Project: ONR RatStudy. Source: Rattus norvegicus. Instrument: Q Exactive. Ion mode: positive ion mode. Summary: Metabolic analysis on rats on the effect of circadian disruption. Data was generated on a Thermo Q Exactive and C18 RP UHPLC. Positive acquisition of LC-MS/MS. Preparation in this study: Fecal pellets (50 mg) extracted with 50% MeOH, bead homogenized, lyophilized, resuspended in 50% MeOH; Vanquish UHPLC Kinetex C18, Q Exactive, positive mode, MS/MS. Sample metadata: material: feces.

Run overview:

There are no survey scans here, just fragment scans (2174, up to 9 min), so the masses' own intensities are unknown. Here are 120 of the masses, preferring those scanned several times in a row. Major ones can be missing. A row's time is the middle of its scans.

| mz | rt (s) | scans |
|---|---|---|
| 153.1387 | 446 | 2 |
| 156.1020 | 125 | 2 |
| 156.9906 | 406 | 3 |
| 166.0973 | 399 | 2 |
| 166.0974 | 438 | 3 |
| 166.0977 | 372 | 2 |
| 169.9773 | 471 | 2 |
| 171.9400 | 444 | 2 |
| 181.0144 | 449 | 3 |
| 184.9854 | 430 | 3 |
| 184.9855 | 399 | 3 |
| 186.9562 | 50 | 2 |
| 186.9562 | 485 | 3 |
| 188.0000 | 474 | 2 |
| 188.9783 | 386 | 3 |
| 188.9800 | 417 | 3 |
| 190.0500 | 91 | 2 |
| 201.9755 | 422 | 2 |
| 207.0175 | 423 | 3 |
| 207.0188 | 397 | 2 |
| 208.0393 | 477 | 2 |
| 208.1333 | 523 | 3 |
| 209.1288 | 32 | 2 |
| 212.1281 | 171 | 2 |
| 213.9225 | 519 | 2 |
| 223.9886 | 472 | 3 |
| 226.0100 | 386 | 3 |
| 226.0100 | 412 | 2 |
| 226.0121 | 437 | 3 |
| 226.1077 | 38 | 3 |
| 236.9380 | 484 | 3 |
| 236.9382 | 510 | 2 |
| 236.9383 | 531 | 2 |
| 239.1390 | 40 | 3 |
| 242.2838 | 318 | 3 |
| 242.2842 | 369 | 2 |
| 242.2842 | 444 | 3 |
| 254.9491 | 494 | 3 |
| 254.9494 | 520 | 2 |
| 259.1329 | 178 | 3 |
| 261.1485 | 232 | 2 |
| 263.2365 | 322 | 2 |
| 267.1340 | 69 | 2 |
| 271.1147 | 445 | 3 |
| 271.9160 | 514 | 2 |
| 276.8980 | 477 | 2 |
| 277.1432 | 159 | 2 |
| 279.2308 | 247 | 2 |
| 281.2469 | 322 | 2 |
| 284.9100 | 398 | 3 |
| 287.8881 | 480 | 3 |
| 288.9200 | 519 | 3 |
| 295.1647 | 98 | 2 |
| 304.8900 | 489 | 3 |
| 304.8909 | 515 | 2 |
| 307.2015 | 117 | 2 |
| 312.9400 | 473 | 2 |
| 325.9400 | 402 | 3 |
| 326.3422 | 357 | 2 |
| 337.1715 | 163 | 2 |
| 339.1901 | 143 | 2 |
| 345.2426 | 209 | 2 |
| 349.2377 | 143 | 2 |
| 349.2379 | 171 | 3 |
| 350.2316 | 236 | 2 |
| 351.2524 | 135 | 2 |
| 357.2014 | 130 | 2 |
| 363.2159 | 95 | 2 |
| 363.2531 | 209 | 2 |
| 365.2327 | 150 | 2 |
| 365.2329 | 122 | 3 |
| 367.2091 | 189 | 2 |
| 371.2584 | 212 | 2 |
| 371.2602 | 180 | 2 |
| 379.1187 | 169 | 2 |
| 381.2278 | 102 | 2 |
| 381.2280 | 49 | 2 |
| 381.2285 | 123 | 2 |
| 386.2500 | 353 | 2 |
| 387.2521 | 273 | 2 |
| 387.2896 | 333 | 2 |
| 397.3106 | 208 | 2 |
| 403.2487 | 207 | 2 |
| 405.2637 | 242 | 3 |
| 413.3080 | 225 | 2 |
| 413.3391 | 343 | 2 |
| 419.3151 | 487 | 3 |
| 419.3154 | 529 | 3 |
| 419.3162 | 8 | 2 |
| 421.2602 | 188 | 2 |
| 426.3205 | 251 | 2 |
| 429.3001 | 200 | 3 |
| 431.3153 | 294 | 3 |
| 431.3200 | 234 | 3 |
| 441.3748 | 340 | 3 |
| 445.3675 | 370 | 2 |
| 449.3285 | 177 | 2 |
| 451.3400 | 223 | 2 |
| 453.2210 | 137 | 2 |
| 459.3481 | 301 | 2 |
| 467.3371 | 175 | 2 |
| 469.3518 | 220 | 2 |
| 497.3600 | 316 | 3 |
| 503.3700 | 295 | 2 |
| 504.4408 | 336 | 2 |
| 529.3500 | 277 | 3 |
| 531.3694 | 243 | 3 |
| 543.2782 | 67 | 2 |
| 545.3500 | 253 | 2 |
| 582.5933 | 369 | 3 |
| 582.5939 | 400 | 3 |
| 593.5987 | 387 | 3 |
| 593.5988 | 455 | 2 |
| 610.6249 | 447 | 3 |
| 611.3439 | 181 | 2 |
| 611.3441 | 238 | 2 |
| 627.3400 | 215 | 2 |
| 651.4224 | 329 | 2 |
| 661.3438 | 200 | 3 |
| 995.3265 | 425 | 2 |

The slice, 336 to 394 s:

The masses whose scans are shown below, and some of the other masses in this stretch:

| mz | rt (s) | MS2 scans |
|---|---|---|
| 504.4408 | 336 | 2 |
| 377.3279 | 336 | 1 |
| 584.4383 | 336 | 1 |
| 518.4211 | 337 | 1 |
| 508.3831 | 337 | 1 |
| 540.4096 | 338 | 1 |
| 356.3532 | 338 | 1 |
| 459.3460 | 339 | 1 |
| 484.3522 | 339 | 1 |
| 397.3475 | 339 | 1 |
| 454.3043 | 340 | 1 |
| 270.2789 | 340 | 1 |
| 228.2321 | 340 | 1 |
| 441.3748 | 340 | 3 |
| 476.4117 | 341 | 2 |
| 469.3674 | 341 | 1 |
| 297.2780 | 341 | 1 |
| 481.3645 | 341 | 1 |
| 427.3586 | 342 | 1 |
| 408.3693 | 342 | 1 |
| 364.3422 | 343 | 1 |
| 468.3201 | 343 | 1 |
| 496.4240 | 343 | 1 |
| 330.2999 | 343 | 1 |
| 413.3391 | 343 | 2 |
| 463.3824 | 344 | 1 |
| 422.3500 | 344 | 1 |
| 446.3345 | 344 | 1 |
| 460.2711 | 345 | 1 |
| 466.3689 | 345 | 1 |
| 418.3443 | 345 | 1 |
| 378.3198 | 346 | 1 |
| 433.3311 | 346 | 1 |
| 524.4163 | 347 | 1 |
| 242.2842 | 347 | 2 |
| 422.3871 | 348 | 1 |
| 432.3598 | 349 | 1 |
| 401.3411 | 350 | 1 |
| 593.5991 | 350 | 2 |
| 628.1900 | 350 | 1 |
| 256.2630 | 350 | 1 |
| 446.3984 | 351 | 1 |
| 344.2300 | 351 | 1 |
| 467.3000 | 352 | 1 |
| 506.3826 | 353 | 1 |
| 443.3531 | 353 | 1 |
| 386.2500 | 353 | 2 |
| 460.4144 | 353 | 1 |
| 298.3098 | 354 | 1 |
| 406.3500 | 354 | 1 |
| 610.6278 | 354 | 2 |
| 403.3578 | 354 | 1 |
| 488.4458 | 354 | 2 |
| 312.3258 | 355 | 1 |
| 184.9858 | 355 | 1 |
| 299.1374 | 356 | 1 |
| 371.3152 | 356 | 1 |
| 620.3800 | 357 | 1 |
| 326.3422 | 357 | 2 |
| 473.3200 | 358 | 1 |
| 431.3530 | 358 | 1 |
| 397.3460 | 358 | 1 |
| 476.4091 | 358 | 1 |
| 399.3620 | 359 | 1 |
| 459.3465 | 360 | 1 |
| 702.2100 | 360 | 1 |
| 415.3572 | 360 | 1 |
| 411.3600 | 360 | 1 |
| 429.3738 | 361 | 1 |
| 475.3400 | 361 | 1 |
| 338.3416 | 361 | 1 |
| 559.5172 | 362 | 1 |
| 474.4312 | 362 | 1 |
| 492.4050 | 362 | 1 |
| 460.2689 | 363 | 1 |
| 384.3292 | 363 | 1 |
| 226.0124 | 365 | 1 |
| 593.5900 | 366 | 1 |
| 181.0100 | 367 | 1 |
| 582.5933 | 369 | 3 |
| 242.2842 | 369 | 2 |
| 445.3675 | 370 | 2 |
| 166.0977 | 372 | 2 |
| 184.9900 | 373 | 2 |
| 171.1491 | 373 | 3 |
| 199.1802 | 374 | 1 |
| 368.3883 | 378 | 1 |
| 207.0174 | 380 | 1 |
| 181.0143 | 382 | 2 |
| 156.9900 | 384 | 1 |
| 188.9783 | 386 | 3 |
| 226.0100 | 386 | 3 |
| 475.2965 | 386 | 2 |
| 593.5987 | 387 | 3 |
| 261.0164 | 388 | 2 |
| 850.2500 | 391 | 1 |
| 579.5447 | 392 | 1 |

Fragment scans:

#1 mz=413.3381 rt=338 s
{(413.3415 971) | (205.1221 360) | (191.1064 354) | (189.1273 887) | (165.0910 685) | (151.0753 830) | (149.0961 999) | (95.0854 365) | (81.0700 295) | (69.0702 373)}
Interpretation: Best ion formula, uncertain: C28H45O2+. This scan alone may not settle the call. Estimated probability 0.85.
Fragment ions:
  69.0702 = C5H9+
  81.0700 = C6H9+
  95.0854 = C7H11+
  149.0961 = C10H13O+
  151.0753 = C9H11O2+
  165.0910 = C10H13O2+
  189.1273 = C13H17O+
  191.1064 = C12H15O2+
  205.1221 = C13H17O2+
  413.3415 = C28H45O2+ precursor

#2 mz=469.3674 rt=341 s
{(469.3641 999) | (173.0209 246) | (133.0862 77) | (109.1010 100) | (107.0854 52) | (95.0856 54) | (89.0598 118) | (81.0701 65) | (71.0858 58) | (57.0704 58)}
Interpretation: Small ions: 109.1010 C8H13+, 107.0854 C8H11+, 95.0856 C7H11+, 89.0598 C4H9O2+, 81.0701 C6H9+, 71.0858 C5H11+, 57.0704 C4H9+. Commonly read as 89.0598 (polyethylene glycol unit), though other structures fit. No confident formula. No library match.

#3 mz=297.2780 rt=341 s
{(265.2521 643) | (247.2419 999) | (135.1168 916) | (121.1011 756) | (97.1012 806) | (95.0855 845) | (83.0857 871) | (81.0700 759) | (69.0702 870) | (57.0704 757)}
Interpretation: Tentatively the lipid FA 18:1 methyl ester (C19H36O2, [M+H]+). Estimated probability 0.65.
Fragment ions:
  57.0704 = C4H9+
  69.0702 = C5H9+
  81.0700 = C6H9+
  83.0857 = C6H11+
  95.0855 = C7H11+
  97.1012 = C7H13+
  135.1168 = C10H15+
  247.2419 = C18H31+
  265.2521 = C18H33O+ (loss of CH4O)

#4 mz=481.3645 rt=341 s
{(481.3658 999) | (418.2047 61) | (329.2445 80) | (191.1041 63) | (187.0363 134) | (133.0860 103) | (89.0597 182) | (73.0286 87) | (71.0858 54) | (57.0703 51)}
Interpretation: Ion C30H50NaO3+, likely [M+Na]+ of C30H50O3; structure open. Estimated probability 0.76.
Fragment ions:
  57.0703 = C4H9+
  71.0858 = C5H11+
  73.0286 = C3H5O2+
  187.0363 = C9H8NaO3+
  191.1041 = C10H16NaO2+
  329.2445 = C20H34NaO2+
  481.3658 = C30H50NaO3+ precursor

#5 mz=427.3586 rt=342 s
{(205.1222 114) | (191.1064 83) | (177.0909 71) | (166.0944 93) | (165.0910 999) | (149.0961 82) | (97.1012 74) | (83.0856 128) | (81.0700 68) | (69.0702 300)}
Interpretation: Ion C29H47O2+, likely [M+H]+ of C29H46O2; structure open. Estimated probability 0.84. Likely class: Prenol lipids.
Fragment ions:
  69.0702 = C5H9+
  81.0700 = C6H9+
  83.0856 = C6H11+
  97.1012 = C7H13+
  149.0961 = C10H13O+
  165.0910 = C10H13O2+
  177.0909 = C11H13O2+
  191.1064 = C12H15O2+
  205.1222 = C13H17O2+
Possible structures for C29H46O2 [M+H]+ (probability):
  0.49 CC(C)=CCCC(C)=CCCC(C)CCCC1(C)CCc2c(C)c(O)c(C)c(C)c2O1
  0.51 other

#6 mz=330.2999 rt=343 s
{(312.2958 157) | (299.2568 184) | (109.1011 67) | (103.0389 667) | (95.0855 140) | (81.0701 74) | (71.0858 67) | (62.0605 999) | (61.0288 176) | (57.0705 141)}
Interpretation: The ion is C19H40NO3+. Estimated probability 0.99.
Fragment ions:
  57.0705 = C4H9+
  61.0288 = C2H5O2+
  62.0605 = C2H8NO+
  71.0858 = C5H11+
  81.0701 = C6H9+
  95.0855 = C7H11+
  103.0389 = C4H7O3+
  109.1011 = C8H13+
  299.2568 = C18H35O3+ (loss of CH5N)

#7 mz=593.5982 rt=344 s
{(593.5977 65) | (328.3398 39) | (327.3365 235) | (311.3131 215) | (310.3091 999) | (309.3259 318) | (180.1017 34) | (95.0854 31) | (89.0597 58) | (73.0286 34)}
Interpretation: Likely CCCCCCCCCCCCCCCCCC(=O)NCCNC(=O)CCCCCCCCCCCCCCCCC or a close isomer (C38H76N2O2, [M+H]+). Estimated probability 0.75. Likely class: Fatty Acyls.
Fragment ions:
  309.3259 = C20H41N2+
  310.3091 = C20H40NO+
  327.3365 = C20H43N2O+
  593.5977 = C38H77N2O2+ precursor

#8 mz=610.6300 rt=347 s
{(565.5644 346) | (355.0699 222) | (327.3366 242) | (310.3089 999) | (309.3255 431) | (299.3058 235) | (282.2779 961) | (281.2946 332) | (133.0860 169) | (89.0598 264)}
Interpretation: Elutes with scan 7, and the two masses fit one molecule, C38H76N2O2, as [M+H]+ there and [M+NH4]+ here. Going by this scan only: Small ions: 89.0598 C4H9O2+. Commonly read as 89.0598 (polyethylene glycol unit), though other structures fit. No confident formula. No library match.

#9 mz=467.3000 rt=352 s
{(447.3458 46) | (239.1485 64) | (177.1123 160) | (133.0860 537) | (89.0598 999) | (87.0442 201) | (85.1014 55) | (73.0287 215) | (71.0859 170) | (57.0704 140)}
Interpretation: Small ions: 89.0598 C4H9O2+, 87.0442 C4H7O2+, 85.1014 C6H13+, 73.0287 C3H5O2+, 71.0859 C5H11+, 57.0704 C4H9+. Commonly read as 89.0598 (polyethylene glycol unit), though other structures fit. Ranked ion formulas (unconfirmed): C26H43O7+ 0.42. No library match.

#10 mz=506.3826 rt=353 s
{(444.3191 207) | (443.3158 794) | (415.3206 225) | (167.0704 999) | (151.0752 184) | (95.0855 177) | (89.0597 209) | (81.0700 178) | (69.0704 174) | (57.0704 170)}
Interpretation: Best ion formula, uncertain: C30H52NO5+. Estimated probability 0.78.
Fragment ions:
  57.0704 = C4H9+
  69.0704 = C5H9+
  81.0700 = C6H9+
  95.0855 = C7H11+
  151.0752 = C9H11O2+
  167.0704 = C9H11O3+
  415.3206 = C27H43O3+ (loss of C3H9NO2)
  443.3158 = C28H43O4+

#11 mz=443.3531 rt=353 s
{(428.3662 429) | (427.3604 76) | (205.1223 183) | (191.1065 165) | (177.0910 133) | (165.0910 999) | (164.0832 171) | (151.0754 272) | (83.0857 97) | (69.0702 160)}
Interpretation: Best ion formula, uncertain: C29H47O3+. Estimated probability 0.80. Likely class: Prenol lipids.
Fragment ions:
  69.0702 = C5H9+
  83.0857 = C6H11+
  151.0754 = C9H11O2+
  165.0910 = C10H13O2+
  177.0910 = C11H13O2+
  191.1065 = C12H15O2+
  205.1223 = C13H17O2+

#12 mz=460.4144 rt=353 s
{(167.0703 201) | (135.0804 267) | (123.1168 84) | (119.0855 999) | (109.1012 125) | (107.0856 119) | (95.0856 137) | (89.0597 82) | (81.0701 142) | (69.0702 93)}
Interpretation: Ion C30H54NO2+, likely [M+NH4]+ of C30H50O2; structure open. Estimated probability 0.94.
Fragment ions:
  69.0702 = C5H9+
  81.0701 = C6H9+
  95.0856 = C7H11+
  107.0856 = C8H11+
  109.1012 = C8H13+
  119.0855 = C9H11+
  123.1168 = C9H15+
  135.0804 = C9H11O+

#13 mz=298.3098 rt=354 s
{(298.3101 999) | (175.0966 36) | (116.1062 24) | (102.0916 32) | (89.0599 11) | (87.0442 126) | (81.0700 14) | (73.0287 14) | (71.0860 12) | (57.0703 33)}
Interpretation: Ion C19H40NO+, likely [M+H]+ of C19H39NO; structure open.

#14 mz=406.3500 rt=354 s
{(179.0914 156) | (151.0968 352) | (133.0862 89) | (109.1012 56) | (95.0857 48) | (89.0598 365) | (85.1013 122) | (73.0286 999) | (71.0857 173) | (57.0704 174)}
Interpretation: Ion C22H48NO5+, likely [M+NH4]+ of C22H44O5; structure open. Estimated probability 0.91.
Fragment ions:
  57.0704 = C4H9+
  71.0857 = C5H11+
  73.0286 = C3H5O2+
  85.1013 = C6H13+
  95.0857 = C7H11+
  109.1012 = C8H13+
  151.0968 = C6H15O4+
  179.0914 = C7H15O5+
Possible structures for C22H44O5 [M+NH4]+ (probability):
  0.16 CCCCCCCCCCCCCCCOCCOCCOCCOC=O (in silico)
  0.84 other

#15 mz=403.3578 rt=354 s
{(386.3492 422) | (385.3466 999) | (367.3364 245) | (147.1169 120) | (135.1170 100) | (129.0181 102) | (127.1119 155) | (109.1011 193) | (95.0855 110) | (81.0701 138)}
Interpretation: Best ion formula, uncertain: C27H47O2+. Estimated probability 0.76.
Fragment ions:
  81.0701 = C6H9+
  95.0855 = C7H11+
  109.1011 = C8H13+
  127.1119 = C8H15O+
  135.1170 = C10H15+
  147.1169 = C11H15+
  367.3364 = C27H43+ (loss of 2 H2O)
  385.3466 = C27H45O+ (loss of H2O)
Possible structures for C27H46O2 [M+H]+ (probability):
  0.27 7alpha-Hydroxycholesterol, CC(C)CCCC(C)C1CCC2C3C(O)C=C4CC(O)CCC4(C)C3CCC12C
  0.13 CC(C)CCCC(C)C1CCC2(O)C3CC=C4CC(O)CCC4(C)C3CCC12C
  0.08 5Alpha-Cholestan-3Beta-Ol-6-One, CC(C)CCCC(C)C1CCC2C3CC(=O)C4CC(O)CCC4(C)C3CCC12C
  0.05 CCCCCCCCC1CCC2C3CC(=O)C4CC(O)CCC4(C)C3CCC12C
  0.03 5a-hydroxy-6-ketocholestane, CC(C)CCCC(C)C1CCC2C3CC(=O)C4(O)CCCCC4(C)C3CCC12C
  0.44 other

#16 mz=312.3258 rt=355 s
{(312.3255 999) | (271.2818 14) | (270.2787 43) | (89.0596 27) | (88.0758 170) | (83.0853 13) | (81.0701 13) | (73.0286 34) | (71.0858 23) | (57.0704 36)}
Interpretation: Ion C20H42NO+, likely [M+H]+ of C20H41NO; structure open. Estimated probability 0.95.
Fragment ions:
  57.0704 = C4H9+
  71.0858 = C5H11+
  81.0701 = C6H9+
  83.0853 = C6H11+
  88.0758 = C4H10NO+
  270.2787 = C17H36NO+ (loss of C3H6)
  312.3255 = C20H42NO+ precursor
Possible structures for C20H41NO [M+H]+ (probability):
  0.35 N-hexadecylbutanamide, CCCCCCCCCCCCCCCCNC(=O)CCC
  0.04 N-hexadecyl-2-methylpropanamide, CCCCCCCCCCCCCCCCNC(=O)C(C)C
  0.61 other

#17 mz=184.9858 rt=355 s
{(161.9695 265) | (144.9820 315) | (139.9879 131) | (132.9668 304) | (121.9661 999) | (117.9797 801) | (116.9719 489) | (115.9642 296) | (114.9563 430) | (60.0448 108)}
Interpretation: Likely inorganic or metal-containing ion. Estimated probability 0.80.

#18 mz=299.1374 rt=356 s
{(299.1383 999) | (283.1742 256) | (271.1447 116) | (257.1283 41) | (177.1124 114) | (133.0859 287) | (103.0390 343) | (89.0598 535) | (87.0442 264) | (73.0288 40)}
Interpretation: Ion C17H19N2O3+, likely [M+H]+ of C17H18N2O3; structure open. This scan alone may not settle the call. Estimated probability 0.80.
Fragment ions:
  73.0288 = C3H5O2+
  87.0442 = C4H7O2+
  103.0390 = C4H7O3+
  257.1283 = C15H17N2O2+ (loss of C2H2O)
  271.1447 = C16H19N2O2+ (loss of CO)
  299.1383 = C17H19N2O3+ precursor

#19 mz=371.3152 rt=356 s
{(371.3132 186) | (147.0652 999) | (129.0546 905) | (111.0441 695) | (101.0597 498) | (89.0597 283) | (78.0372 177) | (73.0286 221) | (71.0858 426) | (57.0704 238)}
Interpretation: [M+H]+ of C22H42O4. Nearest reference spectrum Di(2-ethylhexyl) adipate, CCCCC(CC)COC(=O)CCCCC(=O)OCC(CC)CCCC; the fit is partial, so an isomer is as likely. Compound class: Fatty Acyls.
Fragment ions:
  57.0704 = C4H9+
  71.0858 = C5H11+
  101.0597 = C5H9O2+
  111.0441 = C6H7O2+
  129.0546 = C6H9O3+
  147.0652 = C6H11O4+
  371.3132 = C22H43O4+ precursor

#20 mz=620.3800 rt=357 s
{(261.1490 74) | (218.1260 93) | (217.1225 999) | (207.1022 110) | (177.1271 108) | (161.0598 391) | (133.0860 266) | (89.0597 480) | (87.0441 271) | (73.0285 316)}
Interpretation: Small ions: 89.0597 C4H9O2+, 87.0441 C4H7O2+, 73.0285 C3H5O2+. Commonly read as 89.0597 (polyethylene glycol unit), though other structures fit. No confident formula. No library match.

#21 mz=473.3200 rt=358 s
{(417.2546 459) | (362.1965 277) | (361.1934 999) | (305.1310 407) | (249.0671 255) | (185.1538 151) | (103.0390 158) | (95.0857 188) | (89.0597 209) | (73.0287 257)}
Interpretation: Ion C29H46O3P+, likely [M+H]+ of C29H45O3P; structure open. Estimated probability 0.84. Likely class: Benzene and substituted derivatives. This scan alone may not settle the call.
Fragment ions:
  95.0857 = C7H11+
  249.0671 = C13H14O3P+
  305.1310 = C17H22O3P+
  361.1934 = C21H30O3P+
  417.2546 = C25H38O3P+ (loss of C4H8)
Possible structures for C29H45O3P [M+H]+ (probability):
  0.20 CC(C)(C)c1ccc(OP(C)(=O)Oc2ccc(C(C)(C)C)cc2C(C)(C)C)c(C(C)(C)C)c1
  0.11 bis(2,4-ditert-butylphenyl) methyl phosphite, COP(Oc1ccc(C(C)(C)C)cc1C(C)(C)C)Oc1ccc(C(C)(C)C)cc1C(C)(C)C
  0.09 Cc1cc(C(C)(C)C)c(OP(O)Oc2ccc(C(C)(C)C)cc2C(C)(C)C)c(C(C)(C)C)c1
  0.60 other

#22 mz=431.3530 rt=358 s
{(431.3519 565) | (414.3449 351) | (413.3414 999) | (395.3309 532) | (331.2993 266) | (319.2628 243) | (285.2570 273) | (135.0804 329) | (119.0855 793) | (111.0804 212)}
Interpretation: The ion is C28H47O3+. Estimated probability 0.99.
Fragment ions:
  111.0804 = C7H11O+
  119.0855 = C9H11+
  135.0804 = C9H11O+
  285.2570 = C21H33+
  319.2628 = C21H35O2+
  331.2993 = C23H39O+
  395.3309 = C28H43O+ (loss of 2 H2O)
  413.3414 = C28H45O2+ (loss of H2O)
  431.3519 = C28H47O3+ precursor

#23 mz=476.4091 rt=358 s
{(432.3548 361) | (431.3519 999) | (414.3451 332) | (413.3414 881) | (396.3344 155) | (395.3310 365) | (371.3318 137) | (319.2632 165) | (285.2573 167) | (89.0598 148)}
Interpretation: Best ion formula, uncertain: C30H54NO3+. Estimated probability 0.88.
Fragment ions:
  285.2573 = C21H33+
  319.2632 = C21H35O2+
  371.3318 = C26H43O+
  395.3310 = C28H43O+
  413.3414 = C28H45O2+
  431.3519 = C28H47O3+ (loss of C2H7N)

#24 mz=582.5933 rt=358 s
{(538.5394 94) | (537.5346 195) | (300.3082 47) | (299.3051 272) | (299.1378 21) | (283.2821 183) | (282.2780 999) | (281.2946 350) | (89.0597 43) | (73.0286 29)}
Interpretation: Best ion formula, uncertain: C36H76N3O2+. Estimated probability 0.58.
Fragment ions:
  281.2946 = C18H37N2+
  282.2780 = C18H36NO+
  299.3051 = C18H39N2O+
  537.5346 = C34H69N2O2+ (loss of C2H7N)
Possible structures for C36H72N2O2 [M+NH4]+ (probability):
  0.16 N-[2-(hexadecanoylamino)ethyl]octadecanamide, CCCCCCCCCCCCCCCCCC(=O)NCCNC(=O)CCCCCCCCCCCCCCC
  0.84 other

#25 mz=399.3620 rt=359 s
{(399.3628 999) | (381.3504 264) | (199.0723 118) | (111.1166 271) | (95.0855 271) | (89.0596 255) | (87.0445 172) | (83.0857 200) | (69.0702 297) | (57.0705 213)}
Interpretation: Ion C28H47O+, likely [M+H]+ of C28H46O; structure open. Estimated probability 0.87. Likely class: Steroids and steroid derivatives.
Fragment ions:
  57.0705 = C4H9+
  69.0702 = C5H9+
  83.0857 = C6H11+
  95.0855 = C7H11+
  111.1166 = C8H15+
  381.3504 = C28H45+ (loss of H2O)
  399.3628 = C28H47O+ precursor
Possible structures for C28H46O [M+H]+ (probability):
  0.09 CC(C)CCCC(C)C1CCC2C3C(O)C4CC45C=CCCC5(C)C3CCC12C
  0.08 CC(CCCC(C)(C)C)C1CCC2C3=CC=C4CC(O)CCC4(C)C3CCC21C
  0.05 ergosta-5,7-dien-3betabeta-ol, CC(C)C(C)CCC(C)C1CCC2C3=CC=C4CC(O)CCC4(C)C3CCC21C
  0.04 CC(C)CCCC(C)C1CCC2C3=CCC4(C)CC(=O)CCC4(C)C3CCC21C
  0.04 4alpha-methyl-5alpha-cholest-7-en-3-one, CC(C)CCCC(C)C1CCC2C3=CCC4C(C)C(=O)CCC4(C)C3CCC21C
  0.70 other

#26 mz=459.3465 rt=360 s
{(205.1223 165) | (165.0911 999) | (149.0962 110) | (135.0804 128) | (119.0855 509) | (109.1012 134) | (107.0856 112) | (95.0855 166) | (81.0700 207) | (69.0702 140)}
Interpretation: The ion is C29H47O4+. Estimated probability 1.00. Likely class: Prenol lipids.
Fragment ions:
  69.0702 = C5H9+
  81.0700 = C6H9+
  95.0855 = C7H11+
  107.0856 = C8H11+
  109.1012 = C8H13+
  119.0855 = C9H11+
  135.0804 = C9H11O+
  149.0962 = C10H13O+
  165.0911 = C10H13O2+
  205.1223 = C13H17O2+
Possible structures for C29H46O4 [M+H]+ (probability):
  0.09 CC(=CCCC(C)CCCC(C)CCCC1(C)CCc2c(C)c(O)c(C)c(C)c2O1)C(=O)O (in silico)
  0.06 Cc1c(C)c2c(c(C=O)c1O)CCC(C)(C(=O)CCC(C)CCCC(C)CCCC(C)C)O2
  0.85 other

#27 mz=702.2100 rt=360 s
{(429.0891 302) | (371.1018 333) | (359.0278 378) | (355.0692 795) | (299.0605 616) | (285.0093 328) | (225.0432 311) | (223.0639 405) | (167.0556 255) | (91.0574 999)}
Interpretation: Likely siloxane background ion. Estimated probability 0.95.

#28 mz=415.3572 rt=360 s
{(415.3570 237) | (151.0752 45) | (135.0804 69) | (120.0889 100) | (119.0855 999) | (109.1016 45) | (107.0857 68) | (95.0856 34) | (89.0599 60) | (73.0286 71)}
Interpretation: Best ion formula, uncertain: C28H47O2+. Estimated probability 0.66.
Fragment ions:
  73.0286 = C3H5O2+
  107.0857 = C8H11+
  109.1016 = C8H13+
  119.0855 = C9H11+
  135.0804 = C9H11O+
  151.0752 = C9H11O2+
  415.3570 = C28H47O2+ precursor

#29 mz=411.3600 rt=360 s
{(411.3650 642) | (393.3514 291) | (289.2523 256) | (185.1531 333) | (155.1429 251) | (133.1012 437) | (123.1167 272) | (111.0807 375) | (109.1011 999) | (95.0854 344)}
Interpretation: The ion is C29H47O+. Estimated probability 0.99.
Fragment ions:
  95.0854 = C7H11+
  109.1011 = C8H13+
  111.0807 = C7H11O+
  123.1167 = C9H15+
  155.1429 = C10H19O+
  289.2523 = C20H33O+
  393.3514 = C29H45+ (loss of H2O)
  411.3650 = C29H47O+ precursor

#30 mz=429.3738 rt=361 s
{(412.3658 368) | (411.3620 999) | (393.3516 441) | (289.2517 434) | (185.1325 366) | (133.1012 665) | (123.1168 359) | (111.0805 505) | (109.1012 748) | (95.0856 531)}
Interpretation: The ion is C29H49O2+. Estimated probability 1.00. Likely class: Steroids and steroid derivatives.
Fragment ions:
  95.0856 = C7H11+
  109.1012 = C8H13+
  111.0805 = C7H11O+
  123.1168 = C9H15+
  185.1325 = C14H17+
  289.2517 = C20H33O+
  393.3516 = C29H45+ (loss of 2 H2O)
  411.3620 = C29H47O+ (loss of H2O)

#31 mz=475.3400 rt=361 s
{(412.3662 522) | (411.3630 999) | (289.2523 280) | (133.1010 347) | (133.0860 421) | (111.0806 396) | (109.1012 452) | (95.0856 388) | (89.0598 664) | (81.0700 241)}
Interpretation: Small ions: 109.1012 C8H13+, 95.0856 C7H11+, 89.0598 C4H9O2+, 81.0700 C6H9+. Commonly read as 89.0598 (polyethylene glycol unit), though other structures fit. No confident formula. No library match.

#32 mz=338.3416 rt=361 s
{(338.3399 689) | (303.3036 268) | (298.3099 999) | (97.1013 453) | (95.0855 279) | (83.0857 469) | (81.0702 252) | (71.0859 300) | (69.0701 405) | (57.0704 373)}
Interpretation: Tentatively the lipid FA 22:1 amide (C22H43NO, [M+H]+). Estimated probability 0.55.
Fragment ions:
  57.0704 = C4H9+
  69.0701 = C5H9+
  71.0859 = C5H11+
  81.0702 = C6H9+
  83.0857 = C6H11+
  95.0855 = C7H11+
  97.1013 = C7H13+
  298.3099 = C19H40NO+ (loss of C3H4)
  303.3036 = C22H39+ (loss of H2O + NH3)
  338.3399 = C22H44NO+ precursor

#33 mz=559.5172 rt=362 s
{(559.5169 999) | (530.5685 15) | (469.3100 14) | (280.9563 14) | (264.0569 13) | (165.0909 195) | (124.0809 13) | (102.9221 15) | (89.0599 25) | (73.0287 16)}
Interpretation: Best ion formula, uncertain: C34H68N2NaO2+. This ion alone may not settle the call. Estimated probability 0.71.
Fragment ions:
  73.0287 = C3H5O2+
  165.0909 = C10H13O2+
  559.5169 = C34H68N2NaO2+ precursor

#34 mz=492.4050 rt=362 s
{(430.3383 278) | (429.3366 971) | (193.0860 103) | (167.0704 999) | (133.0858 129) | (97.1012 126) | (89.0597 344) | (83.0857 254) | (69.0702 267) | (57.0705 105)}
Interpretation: The ion is C30H54NO4+. Estimated probability 0.93.
Fragment ions:
  57.0705 = C4H9+
  69.0702 = C5H9+
  83.0857 = C6H11+
  97.1012 = C7H13+
  167.0704 = C9H11O3+
  193.0860 = C11H13O3+
  429.3366 = C28H45O3+

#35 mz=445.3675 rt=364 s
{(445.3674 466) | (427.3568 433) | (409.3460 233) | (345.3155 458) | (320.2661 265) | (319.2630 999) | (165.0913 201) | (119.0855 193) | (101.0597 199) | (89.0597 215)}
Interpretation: The ion is C29H49O3+. Estimated probability 0.99.
Fragment ions:
  101.0597 = C5H9O2+
  119.0855 = C9H11+
  165.0913 = C10H13O2+
  319.2630 = C21H35O2+
  345.3155 = C24H41O+
  409.3460 = C29H45O+ (loss of 2 H2O)
  427.3568 = C29H47O2+ (loss of H2O)
  445.3674 = C29H49O3+ precursor

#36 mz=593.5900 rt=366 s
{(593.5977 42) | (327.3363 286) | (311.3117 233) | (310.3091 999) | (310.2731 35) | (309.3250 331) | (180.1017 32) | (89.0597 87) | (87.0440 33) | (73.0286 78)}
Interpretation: Small ions: 89.0597 C4H9O2+, 73.0286 C3H5O2+. No confident formula. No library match.

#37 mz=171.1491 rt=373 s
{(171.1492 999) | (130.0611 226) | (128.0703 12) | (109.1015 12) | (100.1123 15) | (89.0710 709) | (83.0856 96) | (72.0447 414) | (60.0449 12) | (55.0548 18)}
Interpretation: Ion C9H19N2O+, likely [M+H]+ of C9H18N2O; structure open. Estimated probability 0.91.
Fragment ions:
  72.0447 = C3H6NO+ (loss of C6H13N)
  83.0856 = C6H11+ (loss of C3H8N2O)
  89.0710 = C3H9N2O+ (loss of C6H10)
  171.1492 = C9H19N2O+ precursor
Possible structures for C9H18N2O [M+H]+ (probability):
  0.10 3-Cyclohexyl-1,1-dimethylurea, CN(C)C(=O)NC1CCCCC1
  0.90 other

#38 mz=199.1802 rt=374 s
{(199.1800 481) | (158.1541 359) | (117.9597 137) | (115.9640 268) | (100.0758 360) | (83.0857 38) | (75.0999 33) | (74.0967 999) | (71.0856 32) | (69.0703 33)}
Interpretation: The ion is C11H23N2O+. Estimated probability 1.00. Likely class: Organic carbonic acids and derivatives.
Fragment ions:
  74.0967 = C4H12N+
  100.0758 = C5H10NO+ (loss of C6H13N)
  158.1541 = C9H20NO+ (loss of C2H3N)
  199.1800 = C11H23N2O+ precursor

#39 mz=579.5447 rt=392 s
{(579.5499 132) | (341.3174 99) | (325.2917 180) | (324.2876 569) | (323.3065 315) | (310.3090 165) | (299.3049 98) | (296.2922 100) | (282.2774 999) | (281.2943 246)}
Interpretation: Ion C36H71N2O3+, likely [M+H]+ of C36H70N2O3; structure open. Estimated probability 0.95. Likely class: Fatty Acyls.
Fragment ions:
  281.2943 = C18H37N2+
  282.2774 = C18H36NO+
  299.3049 = C18H39N2O+
  310.3090 = C20H40NO+
  323.3065 = C20H39N2O+
  324.2876 = C20H38NO2+
  341.3174 = C20H41N2O2+
  579.5499 = C36H71N2O3+ precursor
Possible structures for C36H70N2O3 [M+H]+ (probability):
  0.22 CCCCCCCCCCCCCCCC(=O)NCCN(C(C)=O)C(=O)CCCCCCCCCCCCCCC (in silico)
  0.78 other

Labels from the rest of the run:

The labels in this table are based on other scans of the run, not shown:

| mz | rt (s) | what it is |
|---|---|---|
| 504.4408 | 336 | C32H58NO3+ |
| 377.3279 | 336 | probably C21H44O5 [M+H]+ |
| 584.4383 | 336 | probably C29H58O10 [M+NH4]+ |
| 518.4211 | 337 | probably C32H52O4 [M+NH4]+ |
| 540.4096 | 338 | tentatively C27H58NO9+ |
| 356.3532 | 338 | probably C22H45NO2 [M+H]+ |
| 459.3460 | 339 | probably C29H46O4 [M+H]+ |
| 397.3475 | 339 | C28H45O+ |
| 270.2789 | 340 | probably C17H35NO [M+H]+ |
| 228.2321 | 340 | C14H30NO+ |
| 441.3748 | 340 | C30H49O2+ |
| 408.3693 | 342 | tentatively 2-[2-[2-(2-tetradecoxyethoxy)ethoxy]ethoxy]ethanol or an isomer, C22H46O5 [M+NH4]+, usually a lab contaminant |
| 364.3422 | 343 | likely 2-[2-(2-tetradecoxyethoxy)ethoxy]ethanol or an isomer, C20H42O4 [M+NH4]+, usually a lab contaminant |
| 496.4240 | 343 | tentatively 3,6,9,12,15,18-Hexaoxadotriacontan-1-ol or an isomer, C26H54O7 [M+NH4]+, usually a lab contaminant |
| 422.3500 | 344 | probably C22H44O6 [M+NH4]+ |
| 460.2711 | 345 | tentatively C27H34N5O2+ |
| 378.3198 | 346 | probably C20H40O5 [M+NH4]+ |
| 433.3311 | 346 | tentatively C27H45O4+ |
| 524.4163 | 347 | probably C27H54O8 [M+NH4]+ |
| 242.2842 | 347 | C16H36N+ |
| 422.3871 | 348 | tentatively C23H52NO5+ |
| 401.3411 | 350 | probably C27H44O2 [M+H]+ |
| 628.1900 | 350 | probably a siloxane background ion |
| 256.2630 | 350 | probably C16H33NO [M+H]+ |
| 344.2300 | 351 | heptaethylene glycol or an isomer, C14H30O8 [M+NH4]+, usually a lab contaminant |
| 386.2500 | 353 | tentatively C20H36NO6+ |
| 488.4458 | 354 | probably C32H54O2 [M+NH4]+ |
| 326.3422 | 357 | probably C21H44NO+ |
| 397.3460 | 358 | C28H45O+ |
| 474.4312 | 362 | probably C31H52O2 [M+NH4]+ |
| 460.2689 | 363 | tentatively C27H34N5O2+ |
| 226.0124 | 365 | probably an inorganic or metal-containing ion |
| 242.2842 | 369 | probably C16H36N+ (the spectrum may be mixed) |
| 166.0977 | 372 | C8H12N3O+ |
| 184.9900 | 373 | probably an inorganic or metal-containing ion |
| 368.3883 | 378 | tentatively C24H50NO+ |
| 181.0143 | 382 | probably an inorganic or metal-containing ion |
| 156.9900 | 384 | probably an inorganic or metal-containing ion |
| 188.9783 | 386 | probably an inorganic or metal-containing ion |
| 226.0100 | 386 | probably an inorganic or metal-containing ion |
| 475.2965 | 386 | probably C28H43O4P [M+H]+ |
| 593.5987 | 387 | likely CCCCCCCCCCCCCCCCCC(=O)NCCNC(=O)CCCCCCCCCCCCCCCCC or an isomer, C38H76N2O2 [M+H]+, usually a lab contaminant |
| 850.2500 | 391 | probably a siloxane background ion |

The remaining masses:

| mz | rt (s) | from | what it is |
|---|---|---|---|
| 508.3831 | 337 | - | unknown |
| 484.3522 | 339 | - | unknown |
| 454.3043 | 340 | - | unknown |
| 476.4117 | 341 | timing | probably [M+NH4]+ of the molecule that gives 481.3645 (C30H50O3) |
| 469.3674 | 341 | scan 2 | unknown |
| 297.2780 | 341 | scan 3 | tentatively FA 18:1 methyl ester, C19H36O2 [M+H]+ |
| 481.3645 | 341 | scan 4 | probably C30H50O3 [M+Na]+ |
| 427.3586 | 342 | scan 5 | probably C29H46O2 [M+H]+ |
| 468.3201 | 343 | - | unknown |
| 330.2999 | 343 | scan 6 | C19H40NO3+ |
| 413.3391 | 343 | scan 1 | tentatively C28H45O2+ |
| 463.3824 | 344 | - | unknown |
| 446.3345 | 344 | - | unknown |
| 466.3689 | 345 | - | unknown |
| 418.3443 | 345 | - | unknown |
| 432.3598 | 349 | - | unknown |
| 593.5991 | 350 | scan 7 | likely CCCCCCCCCCCCCCCCCC(=O)NCCNC(=O)CCCCCCCCCCCCCCCCC or an isomer, C38H76N2O2 [M+H]+, usually a lab contaminant |
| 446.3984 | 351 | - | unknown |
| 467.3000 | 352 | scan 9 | unknown |
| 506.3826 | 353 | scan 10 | tentatively C30H52NO5+ |
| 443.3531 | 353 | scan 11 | tentatively C29H47O3+ |
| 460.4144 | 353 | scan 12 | probably C30H50O2 [M+NH4]+ |
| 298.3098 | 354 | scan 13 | probably C19H39NO [M+H]+ |
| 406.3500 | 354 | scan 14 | probably C22H44O5 [M+NH4]+ |
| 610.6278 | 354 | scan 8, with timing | probably [M+NH4]+ of the molecule that gives 593.5991 (C38H76N2O2), usually a lab contaminant |
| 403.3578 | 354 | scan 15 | tentatively C27H47O2+ |
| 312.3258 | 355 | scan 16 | probably C20H41NO [M+H]+ |
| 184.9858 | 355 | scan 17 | probably an inorganic or metal-containing ion |
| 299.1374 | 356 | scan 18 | probably C17H18N2O3 [M+H]+ |
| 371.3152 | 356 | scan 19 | tentatively Di(2-ethylhexyl) adipate or an isomer, C22H42O4 [M+H]+, usually a lab contaminant |
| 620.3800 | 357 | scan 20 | unknown |
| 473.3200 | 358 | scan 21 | probably C29H45O3P [M+H]+ |
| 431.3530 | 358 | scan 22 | C28H47O3+ |
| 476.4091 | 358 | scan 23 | tentatively C30H54NO3+ |
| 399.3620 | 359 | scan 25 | probably C28H46O [M+H]+ |
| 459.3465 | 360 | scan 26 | C29H47O4+ |
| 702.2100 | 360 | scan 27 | probably a siloxane background ion |
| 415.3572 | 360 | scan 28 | tentatively C28H47O2+ |
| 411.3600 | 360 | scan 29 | C29H47O+ |
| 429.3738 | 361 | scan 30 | C29H49O2+ |
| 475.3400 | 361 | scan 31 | unknown |
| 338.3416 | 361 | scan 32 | tentatively FA 22:1 amide, C22H43NO [M+H]+, usually a lab contaminant |
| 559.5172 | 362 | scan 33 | tentatively C34H68N2NaO2+ |
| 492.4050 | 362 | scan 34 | C30H54NO4+ |
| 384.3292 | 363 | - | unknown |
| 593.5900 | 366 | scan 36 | unknown |
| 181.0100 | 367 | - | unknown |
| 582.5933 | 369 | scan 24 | tentatively C36H76N3O2+ |
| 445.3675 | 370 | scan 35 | C29H49O3+ |
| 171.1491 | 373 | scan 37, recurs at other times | probably C9H18N2O [M+H]+ (perhaps background, or a peak's tail) |
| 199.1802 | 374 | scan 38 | C11H23N2O+ |
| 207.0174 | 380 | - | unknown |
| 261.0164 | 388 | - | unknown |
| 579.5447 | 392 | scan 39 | probably C36H70N2O3 [M+H]+ |

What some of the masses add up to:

- At 341 s, 2 masses probably come from one molecule, C30H50O3: 481.3645 [M+Na]+ and 476.4117 [M+NH4]+.
- At 350 s, 2 masses probably come from one molecule, likely CCCCCCCCCCCCCCCCCC(=O)NCCNC(=O)CCCCCCCCCCCCCCCCC or an isomer (C38H76N2O2), usually a lab contaminant: 593.5991 [M+H]+ and 610.6278 [M+NH4]+.